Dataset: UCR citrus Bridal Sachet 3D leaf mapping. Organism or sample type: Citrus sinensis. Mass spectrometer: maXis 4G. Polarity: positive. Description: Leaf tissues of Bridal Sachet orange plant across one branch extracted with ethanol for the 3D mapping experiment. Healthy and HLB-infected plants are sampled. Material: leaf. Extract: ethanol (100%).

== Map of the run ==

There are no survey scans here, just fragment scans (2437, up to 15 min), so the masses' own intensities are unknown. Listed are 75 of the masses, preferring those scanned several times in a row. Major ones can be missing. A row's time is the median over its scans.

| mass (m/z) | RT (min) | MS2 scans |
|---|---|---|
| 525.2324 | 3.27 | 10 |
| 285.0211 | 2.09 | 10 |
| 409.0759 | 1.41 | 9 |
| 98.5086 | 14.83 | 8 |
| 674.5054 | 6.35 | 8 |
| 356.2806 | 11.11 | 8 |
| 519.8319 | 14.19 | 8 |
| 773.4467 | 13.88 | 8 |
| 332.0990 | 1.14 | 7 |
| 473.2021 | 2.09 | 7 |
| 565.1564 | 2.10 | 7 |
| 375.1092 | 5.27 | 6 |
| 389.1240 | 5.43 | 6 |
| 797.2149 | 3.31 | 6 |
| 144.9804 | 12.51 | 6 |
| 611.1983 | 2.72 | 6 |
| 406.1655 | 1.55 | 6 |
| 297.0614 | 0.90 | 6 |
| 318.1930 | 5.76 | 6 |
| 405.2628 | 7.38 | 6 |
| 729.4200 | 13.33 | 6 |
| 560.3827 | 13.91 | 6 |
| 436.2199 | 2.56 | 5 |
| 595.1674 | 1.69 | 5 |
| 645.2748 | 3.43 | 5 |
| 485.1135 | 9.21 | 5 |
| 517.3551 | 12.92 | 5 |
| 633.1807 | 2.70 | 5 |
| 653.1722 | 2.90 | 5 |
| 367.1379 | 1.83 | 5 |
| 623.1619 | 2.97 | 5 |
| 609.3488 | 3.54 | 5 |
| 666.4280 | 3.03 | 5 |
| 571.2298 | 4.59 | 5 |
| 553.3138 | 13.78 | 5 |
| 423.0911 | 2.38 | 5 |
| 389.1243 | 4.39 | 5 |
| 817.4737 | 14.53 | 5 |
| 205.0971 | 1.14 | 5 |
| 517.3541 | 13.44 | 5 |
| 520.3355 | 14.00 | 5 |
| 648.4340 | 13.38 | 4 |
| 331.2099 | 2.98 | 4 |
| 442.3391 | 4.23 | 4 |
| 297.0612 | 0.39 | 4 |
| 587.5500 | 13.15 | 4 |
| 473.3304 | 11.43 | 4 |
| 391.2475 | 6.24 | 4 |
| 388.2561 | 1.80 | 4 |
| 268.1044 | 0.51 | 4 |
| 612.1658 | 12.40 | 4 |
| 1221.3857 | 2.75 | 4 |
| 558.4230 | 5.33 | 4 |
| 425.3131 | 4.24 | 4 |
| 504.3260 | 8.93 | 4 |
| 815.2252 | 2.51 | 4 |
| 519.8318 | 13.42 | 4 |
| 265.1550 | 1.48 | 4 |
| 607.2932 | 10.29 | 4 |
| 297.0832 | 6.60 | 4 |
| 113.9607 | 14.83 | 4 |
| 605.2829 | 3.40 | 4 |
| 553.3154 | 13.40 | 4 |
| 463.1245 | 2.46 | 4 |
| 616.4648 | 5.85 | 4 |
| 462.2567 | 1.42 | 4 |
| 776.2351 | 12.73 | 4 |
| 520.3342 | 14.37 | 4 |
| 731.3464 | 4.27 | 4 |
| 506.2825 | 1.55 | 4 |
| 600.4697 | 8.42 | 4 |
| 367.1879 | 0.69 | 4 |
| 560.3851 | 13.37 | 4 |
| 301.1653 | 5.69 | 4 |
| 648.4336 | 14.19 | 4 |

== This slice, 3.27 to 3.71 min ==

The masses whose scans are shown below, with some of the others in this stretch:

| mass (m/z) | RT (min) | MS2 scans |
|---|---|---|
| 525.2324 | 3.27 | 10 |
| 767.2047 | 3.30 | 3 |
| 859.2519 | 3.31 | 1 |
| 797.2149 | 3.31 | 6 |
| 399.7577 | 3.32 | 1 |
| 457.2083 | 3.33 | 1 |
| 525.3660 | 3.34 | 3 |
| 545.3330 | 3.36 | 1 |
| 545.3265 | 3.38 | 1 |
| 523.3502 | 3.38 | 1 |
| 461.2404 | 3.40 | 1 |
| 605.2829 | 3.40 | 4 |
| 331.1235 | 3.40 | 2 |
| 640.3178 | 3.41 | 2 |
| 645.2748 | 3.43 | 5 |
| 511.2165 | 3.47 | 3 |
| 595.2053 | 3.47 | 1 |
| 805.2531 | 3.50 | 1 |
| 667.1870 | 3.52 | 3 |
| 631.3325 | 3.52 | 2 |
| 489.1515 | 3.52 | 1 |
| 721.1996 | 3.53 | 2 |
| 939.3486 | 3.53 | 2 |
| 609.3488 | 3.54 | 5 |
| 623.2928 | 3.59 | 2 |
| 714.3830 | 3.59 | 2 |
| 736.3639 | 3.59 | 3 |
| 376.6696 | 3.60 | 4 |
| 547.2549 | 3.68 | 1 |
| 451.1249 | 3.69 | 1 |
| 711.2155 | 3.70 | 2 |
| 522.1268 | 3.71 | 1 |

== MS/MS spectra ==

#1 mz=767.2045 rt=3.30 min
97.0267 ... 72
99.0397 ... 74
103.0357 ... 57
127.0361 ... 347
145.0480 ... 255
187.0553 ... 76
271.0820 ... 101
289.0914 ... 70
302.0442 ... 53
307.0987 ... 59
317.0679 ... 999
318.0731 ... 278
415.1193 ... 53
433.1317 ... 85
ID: Likely formula C34H38O20 ([M+H]+, ion C34H39O20+).
Possible structures for C34H38O20 [M+H]+ (probability):
COc1cc(-c2oc3cc(O)cc(O)c3c(=O)c2OC2OC(COC(=O)CC(C)(O)CC(=O)O)C(O)C(O)C2OC2OC(C)C(=O)C(O)C2O)ccc1O (in silico) (0.11)
other (0.89)
Peaks:
97.0267 C5H5O2+
145.0480 C6H9O4+
271.0820 C12H15O7+
289.0914 C12H17O8+
307.0987 C12H19O9+
317.0679 C9H17O12+
433.1317 C18H25O12+

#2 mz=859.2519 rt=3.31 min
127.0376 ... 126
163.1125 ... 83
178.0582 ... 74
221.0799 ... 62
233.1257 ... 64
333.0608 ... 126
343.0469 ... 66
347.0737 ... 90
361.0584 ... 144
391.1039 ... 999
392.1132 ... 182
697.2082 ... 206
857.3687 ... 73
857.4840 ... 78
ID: Ion formula probably C37H47O23+.
Possible structures for C37H46O23 [M+H]+ (probability):
COc1cc(-c2oc3c(OC)c(O)c(OC)c(OC)c3c(=O)c2OC2OC(COC(=O)CC(C)(O)CC(=O)OC3OC(CO)C(O)C(O)C3O)C(O)C(O)C2O)ccc1O (0.13)
CC1OC(OCC2OC(Oc3c(-c4ccc(O)c(OC5OC(C(=O)O)C(O)C(O)C5O)c4)oc4cc(OCCO)cc(OCCO)c4c3=O)C(O)CC2O)C(O)C(O)C1O (in silico) (0.03)
other (0.84)
Peaks:
127.0376 C6H7O3+
163.1125 C11H15O+
221.0799 C12H13O4+
333.0608 C16H13O8+
347.0737 C17H15O8+
361.0584 C10H17O14+
697.2082 C35H37O15+

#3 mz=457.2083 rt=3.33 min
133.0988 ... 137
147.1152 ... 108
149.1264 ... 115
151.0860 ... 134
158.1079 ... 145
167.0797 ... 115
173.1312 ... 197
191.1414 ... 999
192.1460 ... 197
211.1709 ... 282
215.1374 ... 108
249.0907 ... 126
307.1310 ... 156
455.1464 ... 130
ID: Ion formula probably C22H33O10+. This scan alone may not settle the call.
Peaks:
147.1152 C11H15+
173.1312 C13H17+
191.1414 C13H19O+
249.0907 C17H13O2+
307.1310 C20H19O3+

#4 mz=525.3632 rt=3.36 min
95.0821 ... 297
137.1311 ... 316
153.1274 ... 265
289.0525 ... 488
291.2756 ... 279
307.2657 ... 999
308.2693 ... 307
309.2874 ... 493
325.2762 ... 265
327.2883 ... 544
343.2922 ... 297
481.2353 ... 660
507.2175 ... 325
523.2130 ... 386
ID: Ion formula probably C26H53O10+. This scan alone may not settle the call. Much of the strong signal is not assigned to this ion.

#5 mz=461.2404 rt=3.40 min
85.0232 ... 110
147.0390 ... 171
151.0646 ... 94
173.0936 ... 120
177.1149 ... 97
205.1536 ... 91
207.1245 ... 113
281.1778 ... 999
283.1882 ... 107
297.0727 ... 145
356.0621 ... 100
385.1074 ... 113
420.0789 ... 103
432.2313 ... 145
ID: Ion formula probably C22H37O10+. This scan alone may not settle the call. Much of the strong signal is not assigned to this ion.

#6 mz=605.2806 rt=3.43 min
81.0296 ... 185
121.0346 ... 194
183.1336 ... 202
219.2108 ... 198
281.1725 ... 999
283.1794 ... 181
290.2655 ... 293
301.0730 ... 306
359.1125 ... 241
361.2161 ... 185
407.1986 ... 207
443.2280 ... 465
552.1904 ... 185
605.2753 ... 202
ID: Mass differences fit C6H10O5 to 443.2280, C12H20O10 to 281.1725.

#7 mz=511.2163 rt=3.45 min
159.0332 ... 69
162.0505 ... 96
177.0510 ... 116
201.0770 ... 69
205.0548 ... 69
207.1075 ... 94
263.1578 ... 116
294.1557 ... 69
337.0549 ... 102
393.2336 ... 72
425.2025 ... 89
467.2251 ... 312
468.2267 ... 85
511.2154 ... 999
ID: Ion formula probably C23H36NaO11+. This scan alone may not settle the call.

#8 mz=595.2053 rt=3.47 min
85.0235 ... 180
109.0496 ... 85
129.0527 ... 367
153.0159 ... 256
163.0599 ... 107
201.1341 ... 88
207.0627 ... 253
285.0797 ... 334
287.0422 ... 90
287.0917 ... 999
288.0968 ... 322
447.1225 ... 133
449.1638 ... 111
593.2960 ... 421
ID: Ion formula probably C28H35O14+.
Possible structures for C28H34O14 [M+H]+ (probability):
isosakuranetin-7-O-neohesperidoside, COc1ccc(C2CC(=O)c3c(O)cc(OC4OC(CO)C(O)C(O)C4OC4OC(C)C(O)C(O)C4O)cc3O2)cc1 (0.10)
other (0.90)
Peaks:
109.0496 C3H9O4+
129.0527 C6H9O3+
163.0599 C6H11O5+
207.0627 C11H11O4+
285.0797 C9H17O10+
287.0917 C16H15O5+
447.1225 C22H23O10+
449.1638 C19H29O12+

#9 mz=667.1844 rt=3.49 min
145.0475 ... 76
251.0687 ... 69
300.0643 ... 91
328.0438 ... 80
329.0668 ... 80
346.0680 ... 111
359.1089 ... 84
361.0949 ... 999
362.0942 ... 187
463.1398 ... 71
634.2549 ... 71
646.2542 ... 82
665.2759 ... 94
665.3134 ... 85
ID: Ion formula probably C30H35O17+. Class: Flavonoids.
Peaks:
145.0475 C6H9O4+
251.0687 C16H11O3+
329.0668 C17H13O7+
359.1089 C19H19O7+
361.0949 C11H21O13+
463.1398 C19H27O13+

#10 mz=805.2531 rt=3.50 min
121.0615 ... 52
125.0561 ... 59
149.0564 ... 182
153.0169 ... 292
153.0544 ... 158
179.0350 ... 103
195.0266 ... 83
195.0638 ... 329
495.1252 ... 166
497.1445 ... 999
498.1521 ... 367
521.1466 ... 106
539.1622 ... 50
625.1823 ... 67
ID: Ion formula probably C38H45O19+.
Peaks:
153.0169 C7H5O4+
153.0544 C8H9O3+
195.0266 C9H7O5+
195.0638 C10H11O4+
495.1252 C26H23O10+
539.1622 C21H31O16+

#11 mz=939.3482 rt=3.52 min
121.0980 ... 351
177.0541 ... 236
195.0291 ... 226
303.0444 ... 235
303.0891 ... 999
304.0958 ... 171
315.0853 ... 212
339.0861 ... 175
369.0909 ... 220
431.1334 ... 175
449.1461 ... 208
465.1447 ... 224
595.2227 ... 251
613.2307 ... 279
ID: Likely formula C44H58O22 ([M+H]+, ion C44H59O22+).
Peaks:
177.0541 C10H9O3+
195.0291 C9H7O5+
303.0891 C9H19O11+
315.0853 C17H15O6+
339.0861 C19H15O6+
431.1334 C22H23O9+
595.2227 C25H39O16+

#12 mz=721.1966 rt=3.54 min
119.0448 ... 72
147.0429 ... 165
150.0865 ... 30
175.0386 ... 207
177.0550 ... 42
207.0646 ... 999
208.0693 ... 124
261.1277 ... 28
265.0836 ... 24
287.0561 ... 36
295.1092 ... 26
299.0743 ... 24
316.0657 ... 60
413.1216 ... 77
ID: Ion formula probably C33H37O18+.
Peaks:
147.0429 C9H7O2+
175.0386 C10H7O3+
177.0550 C10H9O3+
207.0646 C11H11O4+
413.1216 C22H21O8+

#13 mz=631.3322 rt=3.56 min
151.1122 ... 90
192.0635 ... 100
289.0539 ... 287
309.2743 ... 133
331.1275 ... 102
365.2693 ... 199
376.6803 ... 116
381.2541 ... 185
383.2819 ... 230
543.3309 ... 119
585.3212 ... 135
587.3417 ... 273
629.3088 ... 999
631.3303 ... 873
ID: Mass differences fit CO2 to 587.3417, CH2O2 to 585.3212. Fragments with one fitting formula: 151.1122 C10H15O+.

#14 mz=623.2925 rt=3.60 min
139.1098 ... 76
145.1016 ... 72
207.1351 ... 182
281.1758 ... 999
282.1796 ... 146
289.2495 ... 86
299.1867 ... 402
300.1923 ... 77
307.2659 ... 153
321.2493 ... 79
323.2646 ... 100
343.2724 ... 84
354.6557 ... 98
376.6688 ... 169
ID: Mass differences fit C12H20O10 to 299.1867. Fragments with one fitting formula: 145.1016 C11H13+.

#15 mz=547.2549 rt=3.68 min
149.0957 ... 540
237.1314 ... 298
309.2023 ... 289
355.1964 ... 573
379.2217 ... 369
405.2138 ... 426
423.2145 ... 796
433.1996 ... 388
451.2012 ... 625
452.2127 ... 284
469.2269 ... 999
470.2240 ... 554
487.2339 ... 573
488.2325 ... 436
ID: Ion formula probably C29H39O10+. This scan alone may not settle the call.
Possible structures for C29H38O10 [M+H]+ (probability):
Methyl nomilinate, COC(=O)CC(OC(C)=O)C1(C)C(C(C)(C)O)CC(=O)C2(C)C1CCC1(C)C(c3ccoc3)OC(=O)C3OC312 (0.04)
C=C1C2CCC3(C)C(C4=CC(O)OC4=O)OC(=O)CC13OC1CC(OC(C)=O)C(C)(C)C(CC(=O)OC)C12C (0.03)
C=C1C2CCC3(C)C(C4=CC(=O)OC4O)OC(=O)CC13OC1CC(OC(C)=O)C(C)(C)C(CC(=O)OC)C12C (0.03)
other (0.90)
Peaks:
149.0957 C10H13O+
237.1314 C10H21O6+
309.2023 C18H29O4+
355.1964 C15H31O9+
379.2217 C25H31O3+
405.2138 C19H33O9+
423.2145 C26H31O5+
433.1996 C27H29O5+
487.2339 C27H35O8+ (loss of C2H4O2)

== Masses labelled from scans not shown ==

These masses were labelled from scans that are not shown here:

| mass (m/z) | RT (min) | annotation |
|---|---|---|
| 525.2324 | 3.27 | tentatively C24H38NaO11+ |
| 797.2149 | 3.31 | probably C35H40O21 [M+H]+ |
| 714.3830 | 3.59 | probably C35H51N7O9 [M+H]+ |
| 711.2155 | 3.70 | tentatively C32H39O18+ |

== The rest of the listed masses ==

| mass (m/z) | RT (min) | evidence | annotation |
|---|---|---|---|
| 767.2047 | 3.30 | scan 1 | probably C34H38O20 [M+H]+ |
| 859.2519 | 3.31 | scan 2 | tentatively C37H47O23+ |
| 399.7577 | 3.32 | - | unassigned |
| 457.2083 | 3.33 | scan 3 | tentatively C22H33O10+ |
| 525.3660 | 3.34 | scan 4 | tentatively C26H53O10+ (the spectrum may be mixed) |
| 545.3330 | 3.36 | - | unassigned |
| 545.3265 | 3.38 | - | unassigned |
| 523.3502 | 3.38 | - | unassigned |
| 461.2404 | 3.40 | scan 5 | tentatively C22H37O10+ (the spectrum may be mixed) |
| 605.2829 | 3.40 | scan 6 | unassigned |
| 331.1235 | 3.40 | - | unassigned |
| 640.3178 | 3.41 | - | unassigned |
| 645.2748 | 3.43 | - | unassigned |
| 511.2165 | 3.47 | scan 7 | tentatively C23H36NaO11+ |
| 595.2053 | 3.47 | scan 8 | tentatively C28H35O14+ |
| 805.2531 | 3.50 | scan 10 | tentatively C38H45O19+ |
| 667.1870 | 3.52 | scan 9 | tentatively C30H35O17+ |
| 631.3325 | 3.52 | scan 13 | unassigned |
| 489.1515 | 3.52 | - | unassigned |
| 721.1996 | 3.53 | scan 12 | tentatively C33H37O18+ |
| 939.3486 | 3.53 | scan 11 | probably C44H58O22 [M+H]+ |
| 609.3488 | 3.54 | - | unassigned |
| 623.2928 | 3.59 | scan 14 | unassigned |
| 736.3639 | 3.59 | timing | probably [M+Na]+ of the molecule that gives 714.3830 (C35H51N7O9) |
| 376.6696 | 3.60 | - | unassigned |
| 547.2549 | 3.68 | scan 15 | tentatively C29H39O10+ |
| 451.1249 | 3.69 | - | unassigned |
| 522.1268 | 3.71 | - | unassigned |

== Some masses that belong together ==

- At 3.59 min, 2 masses probably come from one molecule, C35H51N7O9: 714.3830 [M+H]+ and 736.3639 [M+Na]+.